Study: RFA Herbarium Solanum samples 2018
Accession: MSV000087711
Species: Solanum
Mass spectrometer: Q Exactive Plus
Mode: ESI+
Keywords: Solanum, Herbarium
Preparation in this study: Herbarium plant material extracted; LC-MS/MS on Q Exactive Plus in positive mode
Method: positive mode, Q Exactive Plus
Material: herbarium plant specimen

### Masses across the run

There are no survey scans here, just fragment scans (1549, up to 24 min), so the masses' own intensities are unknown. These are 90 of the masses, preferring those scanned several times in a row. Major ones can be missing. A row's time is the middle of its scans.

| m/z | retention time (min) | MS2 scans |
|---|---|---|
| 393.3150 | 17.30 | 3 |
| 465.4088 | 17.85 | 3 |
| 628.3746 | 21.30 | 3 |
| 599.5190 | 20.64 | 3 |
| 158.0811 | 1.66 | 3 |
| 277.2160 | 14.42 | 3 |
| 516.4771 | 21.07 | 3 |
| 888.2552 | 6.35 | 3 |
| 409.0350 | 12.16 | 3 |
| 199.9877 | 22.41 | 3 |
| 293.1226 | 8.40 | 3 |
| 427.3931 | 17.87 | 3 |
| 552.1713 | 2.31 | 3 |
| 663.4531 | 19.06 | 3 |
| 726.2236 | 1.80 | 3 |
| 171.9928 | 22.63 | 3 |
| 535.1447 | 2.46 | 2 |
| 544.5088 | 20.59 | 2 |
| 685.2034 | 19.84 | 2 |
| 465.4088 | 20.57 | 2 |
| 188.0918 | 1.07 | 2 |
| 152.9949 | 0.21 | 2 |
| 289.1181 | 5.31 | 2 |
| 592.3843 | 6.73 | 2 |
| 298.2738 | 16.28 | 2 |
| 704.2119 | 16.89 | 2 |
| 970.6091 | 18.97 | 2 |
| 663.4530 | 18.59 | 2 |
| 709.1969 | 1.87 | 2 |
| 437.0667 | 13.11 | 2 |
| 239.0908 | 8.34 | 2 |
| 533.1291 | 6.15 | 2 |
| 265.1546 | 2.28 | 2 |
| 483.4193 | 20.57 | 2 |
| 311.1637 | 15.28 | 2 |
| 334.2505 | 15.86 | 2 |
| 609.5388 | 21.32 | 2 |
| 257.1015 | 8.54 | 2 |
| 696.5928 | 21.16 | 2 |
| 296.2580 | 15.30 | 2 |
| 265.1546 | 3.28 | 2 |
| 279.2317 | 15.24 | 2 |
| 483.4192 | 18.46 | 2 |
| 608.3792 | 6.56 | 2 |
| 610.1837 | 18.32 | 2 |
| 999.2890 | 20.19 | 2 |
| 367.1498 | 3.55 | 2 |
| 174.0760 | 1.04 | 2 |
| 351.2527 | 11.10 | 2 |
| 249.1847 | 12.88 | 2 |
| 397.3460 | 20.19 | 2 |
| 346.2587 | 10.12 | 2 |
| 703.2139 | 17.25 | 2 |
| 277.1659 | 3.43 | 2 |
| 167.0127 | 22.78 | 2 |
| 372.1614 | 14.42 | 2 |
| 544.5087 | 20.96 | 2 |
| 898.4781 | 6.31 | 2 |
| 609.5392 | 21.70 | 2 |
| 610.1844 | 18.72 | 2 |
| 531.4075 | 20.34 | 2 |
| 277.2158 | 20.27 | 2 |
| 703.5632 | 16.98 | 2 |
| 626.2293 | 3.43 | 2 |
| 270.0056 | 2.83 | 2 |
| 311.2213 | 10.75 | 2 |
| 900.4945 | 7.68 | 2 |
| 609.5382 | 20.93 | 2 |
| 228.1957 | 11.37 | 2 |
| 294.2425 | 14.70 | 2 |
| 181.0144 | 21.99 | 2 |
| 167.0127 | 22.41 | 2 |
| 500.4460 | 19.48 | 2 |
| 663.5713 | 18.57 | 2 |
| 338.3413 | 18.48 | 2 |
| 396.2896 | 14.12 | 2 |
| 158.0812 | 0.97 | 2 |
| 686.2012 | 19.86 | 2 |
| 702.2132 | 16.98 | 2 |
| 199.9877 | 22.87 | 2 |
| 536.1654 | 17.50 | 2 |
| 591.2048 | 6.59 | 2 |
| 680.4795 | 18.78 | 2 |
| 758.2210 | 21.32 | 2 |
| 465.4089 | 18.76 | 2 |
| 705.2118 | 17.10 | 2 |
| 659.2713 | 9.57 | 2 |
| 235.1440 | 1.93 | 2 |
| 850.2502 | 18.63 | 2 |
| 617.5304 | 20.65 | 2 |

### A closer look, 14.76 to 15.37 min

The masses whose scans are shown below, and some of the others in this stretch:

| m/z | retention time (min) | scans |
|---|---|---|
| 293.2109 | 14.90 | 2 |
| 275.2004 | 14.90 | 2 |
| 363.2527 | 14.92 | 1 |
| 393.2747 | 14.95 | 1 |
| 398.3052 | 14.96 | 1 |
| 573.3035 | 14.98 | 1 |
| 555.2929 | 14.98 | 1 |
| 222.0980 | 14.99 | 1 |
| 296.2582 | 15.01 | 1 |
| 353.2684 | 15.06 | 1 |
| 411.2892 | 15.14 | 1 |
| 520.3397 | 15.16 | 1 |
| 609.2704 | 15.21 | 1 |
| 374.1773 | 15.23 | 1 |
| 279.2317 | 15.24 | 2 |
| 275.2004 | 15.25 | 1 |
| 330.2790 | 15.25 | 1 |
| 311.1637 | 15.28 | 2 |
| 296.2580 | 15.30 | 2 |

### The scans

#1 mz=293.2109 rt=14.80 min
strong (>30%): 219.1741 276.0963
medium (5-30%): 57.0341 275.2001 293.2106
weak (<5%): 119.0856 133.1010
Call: The ion is C18H29O3+.
Annotated peaks: 293.2106 C18H29O3+ precursor; 275.2001 C18H27O2+ (H2O lost); 219.1741 C15H23O+ (C3H6O2 lost); 133.1010 C10H13+; 119.0856 C9H11+; 57.0341 C3H5O+

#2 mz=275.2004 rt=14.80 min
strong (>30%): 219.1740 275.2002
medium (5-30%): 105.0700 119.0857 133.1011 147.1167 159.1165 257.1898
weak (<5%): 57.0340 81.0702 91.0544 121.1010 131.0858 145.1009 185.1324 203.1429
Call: The ion is C18H27O2+.
Annotated peaks: 275.2002 C18H27O2+ precursor; 257.1898 C18H25O+ (H2O lost); 219.1740 C15H23O+ (C3H4O lost); 203.1429 C14H19O+ (C4H8O lost); 185.1324 C14H17+ (C4H10O2 lost); 159.1165 C12H15+; 147.1167 C11H15+; 145.1009 C11H13+; 133.1011 C10H13+; 131.0858 C10H11+; 121.1010 C9H13+; 119.0857 C9H11+; 105.0700 C8H9+; 91.0544 C7H7+; 81.0702 C6H9+; 57.0340 C3H5O+

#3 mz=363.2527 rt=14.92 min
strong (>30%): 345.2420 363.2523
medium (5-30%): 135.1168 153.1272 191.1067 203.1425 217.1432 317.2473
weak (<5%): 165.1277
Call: The ion is C22H35O4+. Class: Organooxygen compounds.
Annotated peaks: 363.2523 C22H35O4+ precursor; 345.2420 C22H33O3+ (H2O lost); 317.2473 C21H33O2+ (CH2O2 lost); 217.1432 C11H21O4+; 203.1425 C14H19O+; 191.1067 C12H15O2+; 165.1277 C11H17O+; 153.1272 C10H17O+; 135.1168 C10H15+

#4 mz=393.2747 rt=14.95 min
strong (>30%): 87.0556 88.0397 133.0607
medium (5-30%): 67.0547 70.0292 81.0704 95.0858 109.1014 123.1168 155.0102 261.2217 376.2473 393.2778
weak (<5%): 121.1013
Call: C22H37N2O4+; most likely C22H36N2O4 as [M+H]+. No structure assigned. Class: Carboxylic acids and derivatives.
Annotated peaks: 393.2778 C22H37N2O4+ precursor; 376.2473 C22H34NO4+ (NH3 lost); 261.2217 C18H29O+; 133.0607 C4H9N2O3+; 123.1168 C9H15+; 121.1013 C9H13+; 109.1014 C8H13+; 95.0858 C7H11+; 88.0397 C3H6NO2+; 87.0556 C3H7N2O+; 81.0704 C6H9+; 70.0292 C3H4NO+; 67.0547 C5H7+

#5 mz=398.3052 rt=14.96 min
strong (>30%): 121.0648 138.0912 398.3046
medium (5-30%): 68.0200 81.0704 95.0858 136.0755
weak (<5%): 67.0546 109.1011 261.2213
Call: C26H40NO2+; most likely C26H39NO2 as [M+H]+. No structure assigned. Class: Phenols.
Annotated peaks: 398.3046 C26H40NO2+ precursor; 261.2213 C18H29O+; 138.0912 C8H12NO+; 136.0755 C8H10NO+; 121.0648 C8H9O+; 109.1011 C8H13+; 95.0858 C7H11+; 81.0704 C6H9+; 67.0546 C5H7+

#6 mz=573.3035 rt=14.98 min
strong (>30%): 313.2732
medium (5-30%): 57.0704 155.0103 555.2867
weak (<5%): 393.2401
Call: Probably LPI 16:0, C25H49O12P, as [M+H]+.
Annotated peaks: 393.2401 C19H38O6P+; 313.2732 C19H37O3+; 155.0103 C3H8O5P+; 57.0704 C4H9+

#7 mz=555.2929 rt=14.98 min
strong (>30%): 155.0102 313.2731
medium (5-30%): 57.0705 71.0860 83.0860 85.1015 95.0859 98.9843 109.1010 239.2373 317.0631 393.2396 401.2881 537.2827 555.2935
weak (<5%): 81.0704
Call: Comes out with scan 6, and the two masses fit one molecule, C25H49O12P, as [M+H]+ there and [M+H-H2O]+ here. Probably LPI 16:0, C25H49O12P, as [M+H-H2O]+.
Annotated peaks: 555.2935 C25H48O11P+ precursor; 537.2827 C25H46O10P+ (H2O lost); 393.2396 C19H38O6P+; 317.0631 C9H18O10P+; 313.2731 C19H37O3+; 239.2373 C16H31O+; 155.0102 C3H8O5P+; 109.1010 C8H13+; 98.9843 H4O4P+; 95.0859 C7H11+; 85.1015 C6H13+; 83.0860 C6H11+; 81.0704 C6H9+; 71.0860 C5H11+; 57.0705 C4H9+

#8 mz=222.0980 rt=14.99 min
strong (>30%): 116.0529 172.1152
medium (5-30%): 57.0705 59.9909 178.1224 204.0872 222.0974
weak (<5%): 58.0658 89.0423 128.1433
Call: [M+H]+ of C9H19NOS2; best candidate, uncertain: hydroxy N,N-dibutylcarbamodithioate, CCCCN(CCCC)C(=S)SO. Class: Organonitrogen compounds.
Annotated peaks: 222.0974 C9H20NOS2+ precursor; 204.0872 C9H18NS2+ (H2O lost); 172.1152 C9H18NS+ (H2OS lost); 128.1433 C8H18N+ (CH2OS2 lost); 116.0529 C5H10NS+; 89.0423 C4H9S+; 59.9909 CH2NS+; 58.0658 C3H8N+; 57.0705 C4H9+
Chance of each structure for C9H19NOS2 [M+H]+: hydroxy N,N-dibutylcarbamodithioate, CCCCN(CCCC)C(=S)SO: 60%; other: 40%

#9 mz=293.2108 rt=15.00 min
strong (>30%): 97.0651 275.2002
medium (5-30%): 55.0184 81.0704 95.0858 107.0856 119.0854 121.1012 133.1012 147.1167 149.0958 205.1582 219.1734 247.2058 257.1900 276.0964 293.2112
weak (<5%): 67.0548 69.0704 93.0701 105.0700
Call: The ion is C18H29O3+.
Annotated peaks: 293.2112 C18H29O3+ precursor; 275.2002 C18H27O2+ (H2O lost); 257.1900 C18H25O+ (2 H2O lost); 247.2058 C17H27O+ (CH2O2 lost); 219.1734 C15H23O+ (C3H6O2 lost); 205.1582 C14H21O+ (C4H8O2 lost); 149.0958 C10H13O+; 147.1167 C11H15+; 133.1012 C10H13+; 121.1012 C9H13+; 119.0854 C9H11+; 107.0856 C8H11+; 105.0700 C8H9+; 97.0651 C6H9O+; 95.0858 C7H11+; 93.0701 C7H9+; 81.0704 C6H9+; 69.0704 C5H9+; 67.0548 C5H7+; 55.0184 C3H3O+

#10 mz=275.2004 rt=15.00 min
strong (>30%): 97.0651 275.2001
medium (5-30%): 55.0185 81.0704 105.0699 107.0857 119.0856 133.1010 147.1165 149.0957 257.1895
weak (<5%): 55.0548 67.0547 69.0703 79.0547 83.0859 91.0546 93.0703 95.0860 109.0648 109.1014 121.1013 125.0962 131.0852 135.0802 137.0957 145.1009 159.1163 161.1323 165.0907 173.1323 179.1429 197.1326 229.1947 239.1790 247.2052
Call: The ion is C18H27O2+.
Annotated peaks: 275.2001 C18H27O2+ precursor; 257.1895 C18H25O+ (H2O lost); 247.2052 C17H27O+ (CO lost); 239.1790 C18H23+ (2 H2O lost); 229.1947 C17H25+ (CH2O2 lost); 197.1326 C15H17+; 179.1429 C12H19O+ (C6H8O lost); 173.1323 C13H17+; 165.0907 C10H13O2+; 161.1323 C12H17+; 159.1163 C12H15+; 149.0957 C10H13O+; 147.1165 C11H15+; 145.1009 C11H13+; 137.0957 C9H13O+; 135.0802 C9H11O+; 133.1010 C10H13+; 131.0852 C10H11+; 125.0962 C8H13O+; 121.1013 C9H13+; 119.0856 C9H11+; 109.1014 C8H13+; 109.0648 C7H9O+; 107.0857 C8H11+; 105.0699 C8H9+; 97.0651 C6H9O+; 95.0860 C7H11+; 93.0703 C7H9+; 91.0546 C7H7+; 83.0859 C6H11+; 81.0704 C6H9+; 79.0547 C6H7+; 69.0703 C5H9+; 67.0547 C5H7+; 55.0548 C4H7+; 55.0185 C3H3O+

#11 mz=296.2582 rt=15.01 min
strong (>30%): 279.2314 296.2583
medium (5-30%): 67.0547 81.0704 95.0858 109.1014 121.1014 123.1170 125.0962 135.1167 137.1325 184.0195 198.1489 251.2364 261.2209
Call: The ion is C18H34NO2+.
Annotated peaks: 296.2583 C18H34NO2+ precursor; 279.2314 C18H31O2+ (NH3 lost); 261.2209 C18H29O+ (H2O + NH3 lost); 251.2364 C17H31O+ (CH3NO lost); 198.1489 C11H20NO2+ (C7H14 lost); 137.1325 C10H17+; 135.1167 C10H15+; 125.0962 C8H13O+; 123.1170 C9H15+; 121.1014 C9H13+; 109.1014 C8H13+; 95.0858 C7H11+; 81.0704 C6H9+; 67.0547 C5H7+

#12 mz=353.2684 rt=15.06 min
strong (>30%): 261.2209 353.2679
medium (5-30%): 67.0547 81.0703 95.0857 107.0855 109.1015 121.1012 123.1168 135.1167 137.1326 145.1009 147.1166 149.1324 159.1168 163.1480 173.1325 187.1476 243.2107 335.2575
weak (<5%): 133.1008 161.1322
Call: The ion is C21H37O4+. Class: Fatty Acyls.
Annotated peaks: 353.2679 C21H37O4+ precursor; 335.2575 C21H35O3+ (H2O lost); 261.2209 C18H29O+ (C3H8O3 lost); 243.2107 C18H27+; 187.1476 C14H19+; 173.1325 C13H17+; 163.1480 C12H19+; 161.1322 C12H17+; 159.1168 C12H15+; 149.1324 C11H17+; 147.1166 C11H15+; 145.1009 C11H13+; 137.1326 C10H17+; 135.1167 C10H15+; 133.1008 C10H13+; 123.1168 C9H15+; 121.1012 C9H13+; 109.1015 C8H13+; 107.0855 C8H11+; 95.0857 C7H11+; 81.0703 C6H9+; 67.0547 C5H7+

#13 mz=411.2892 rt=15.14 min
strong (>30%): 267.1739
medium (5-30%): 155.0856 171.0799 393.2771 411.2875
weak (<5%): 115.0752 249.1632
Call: The ion is C27H39O3+.
Annotated peaks: 411.2875 C27H39O3+ precursor; 267.1739 C19H23O+; 249.1632 C19H21+; 171.0799 C12H11O+; 155.0856 C12H11+; 115.0752 C6H11O2+

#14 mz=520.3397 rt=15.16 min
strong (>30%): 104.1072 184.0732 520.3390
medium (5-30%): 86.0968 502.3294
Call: Level 3: LPC 18:2 | C26H50NO7P | [M+H]+. Double-bond position and branching are not determined.
Annotated peaks: 520.3390 C26H51NO7P+ precursor; 502.3294 C26H49NO6P+ (H2O lost); 184.0732 C5H15NO4P+; 104.1072 C5H14NO+; 86.0968 C5H12N+

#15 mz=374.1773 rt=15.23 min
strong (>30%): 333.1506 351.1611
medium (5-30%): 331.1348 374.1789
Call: Reads as metal adduct ion.

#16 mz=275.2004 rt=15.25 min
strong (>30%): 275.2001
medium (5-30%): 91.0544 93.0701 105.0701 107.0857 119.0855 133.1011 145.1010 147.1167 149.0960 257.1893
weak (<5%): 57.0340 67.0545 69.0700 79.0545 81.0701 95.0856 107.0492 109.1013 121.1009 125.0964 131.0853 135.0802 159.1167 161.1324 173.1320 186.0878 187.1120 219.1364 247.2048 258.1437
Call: The ion is C18H27O2+. Class: Fatty Acyls.
Annotated peaks: 275.2001 C18H27O2+ precursor; 257.1893 C18H25O+ (H2O lost); 247.2048 C17H27O+ (CO lost); 187.1120 C13H15O+ (C5H12O lost); 173.1320 C13H17+; 161.1324 C12H17+; 159.1167 C12H15+; 149.0960 C10H13O+; 147.1167 C11H15+; 145.1010 C11H13+; 135.0802 C9H11O+; 133.1011 C10H13+; 131.0853 C10H11+; 125.0964 C8H13O+; 121.1009 C9H13+; 119.0855 C9H11+; 109.1013 C8H13+; 107.0857 C8H11+; 107.0492 C7H7O+; 105.0701 C8H9+; 95.0856 C7H11+; 93.0701 C7H9+; 91.0544 C7H7+; 81.0701 C6H9+; 79.0545 C6H7+; 69.0700 C5H9+; 67.0545 C5H7+; 57.0340 C3H5O+

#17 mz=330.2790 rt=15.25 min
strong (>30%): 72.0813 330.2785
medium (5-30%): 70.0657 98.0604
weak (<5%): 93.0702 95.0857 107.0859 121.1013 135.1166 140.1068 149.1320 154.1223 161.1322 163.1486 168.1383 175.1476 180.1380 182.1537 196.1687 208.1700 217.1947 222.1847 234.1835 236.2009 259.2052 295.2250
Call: A weak lead: FA 18:4 amide of pyrrolidine, C22H35NO, [M+H]+.
Annotated peaks: 330.2785 C22H36NO+ precursor; 259.2052 C18H27O+ (C4H9N lost); 236.2009 C15H26NO+ (C7H10 lost); 222.1847 C14H24NO+; 217.1947 C16H25+; 208.1700 C13H22NO+; 196.1687 C12H22NO+; 182.1537 C11H20NO+; 180.1380 C11H18NO+; 175.1476 C13H19+; 168.1383 C10H18NO+; 163.1486 C12H19+; 161.1322 C12H17+; 154.1223 C9H16NO+; 149.1320 C11H17+; 140.1068 C8H14NO+; 135.1166 C10H15+; 121.1013 C9H13+; 107.0859 C8H11+; 98.0604 C5H8NO+; 95.0857 C7H11+; 93.0702 C7H9+; 72.0813 C4H10N+; 70.0657 C4H8N+

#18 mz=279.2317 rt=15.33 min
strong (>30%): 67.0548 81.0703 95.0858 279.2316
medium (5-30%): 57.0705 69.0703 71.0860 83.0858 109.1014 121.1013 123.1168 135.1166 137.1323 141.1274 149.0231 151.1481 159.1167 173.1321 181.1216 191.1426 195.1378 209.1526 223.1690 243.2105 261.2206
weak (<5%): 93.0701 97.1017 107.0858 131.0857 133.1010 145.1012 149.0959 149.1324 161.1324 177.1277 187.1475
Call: The ion is C18H31O2+. Class: Fatty Acyls.
Annotated peaks: 279.2316 C18H31O2+ precursor; 261.2206 C18H29O+ (H2O lost); 243.2105 C18H27+ (2 H2O lost); 223.1690 C14H23O2+ (C4H8 lost); 195.1378 C12H19O2+ (C6H12 lost); 191.1426 C13H19O+ (C5H12O lost); 181.1216 C11H17O2+ (C7H14 lost); 177.1277 C12H17O+; 161.1324 C12H17+; 151.1481 C11H19+; 149.1324 C11H17+; 149.0959 C10H13O+; 145.1012 C11H13+; 141.1274 C9H17O+; 137.1323 C10H17+; 135.1166 C10H15+; 133.1010 C10H13+; 131.0857 C10H11+; 123.1168 C9H15+; 121.1013 C9H13+; 109.1014 C8H13+; 107.0858 C8H11+; 97.1017 C7H13+; 95.0858 C7H11+; 93.0701 C7H9+; 83.0858 C6H11+; 81.0703 C6H9+; 71.0860 C5H11+; 69.0703 C5H9+; 67.0548 C5H7+; 57.0705 C4H9+

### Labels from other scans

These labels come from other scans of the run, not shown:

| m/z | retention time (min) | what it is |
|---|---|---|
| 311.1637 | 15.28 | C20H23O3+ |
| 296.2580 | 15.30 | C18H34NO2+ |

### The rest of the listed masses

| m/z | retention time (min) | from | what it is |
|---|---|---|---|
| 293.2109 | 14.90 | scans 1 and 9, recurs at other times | C18H29O3+ (perhaps background, or a peak's tail) |
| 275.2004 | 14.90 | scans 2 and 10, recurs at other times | C18H27O2+ (perhaps background, or a peak's tail) |
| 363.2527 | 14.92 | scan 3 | C22H35O4+ |
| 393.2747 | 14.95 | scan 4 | probably C22H36N2O4 [M+H]+ |
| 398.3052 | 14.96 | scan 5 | probably C26H39NO2 [M+H]+ |
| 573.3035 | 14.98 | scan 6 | likely LPI 16:0, C25H49O12P [M+H]+ |
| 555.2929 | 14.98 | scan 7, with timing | probably [M+H-H2O]+ of the molecule that gives 573.3035 (likely LPI 16:0) |
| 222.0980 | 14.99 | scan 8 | tentatively hydroxy N,N-dibutylcarbamodithioate, C9H19NOS2 [M+H]+, usually a lab contaminant |
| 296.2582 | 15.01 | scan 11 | C18H34NO2+ |
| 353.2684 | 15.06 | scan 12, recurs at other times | C21H37O4+ (perhaps background, or a peak's tail) |
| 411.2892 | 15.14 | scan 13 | C27H39O3+ |
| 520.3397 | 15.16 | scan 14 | LPC 18:2, C26H50NO7P [M+H]+ |
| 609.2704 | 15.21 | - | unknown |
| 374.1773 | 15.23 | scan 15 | probably a metal adduct ion |
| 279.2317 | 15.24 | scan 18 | C18H31O2+ |
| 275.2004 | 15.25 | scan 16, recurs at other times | C18H27O2+ (perhaps background, or a peak's tail) |
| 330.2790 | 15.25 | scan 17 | tentatively FA 18:4 amide of pyrrolidine, C22H35NO [M+H]+ |

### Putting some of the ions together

- At 14.98 min, 2 masses probably come from one molecule, likely LPI 16:0 (C25H49O12P): 573.3035 [M+H]+ and 555.2929 [M+H-H2O]+.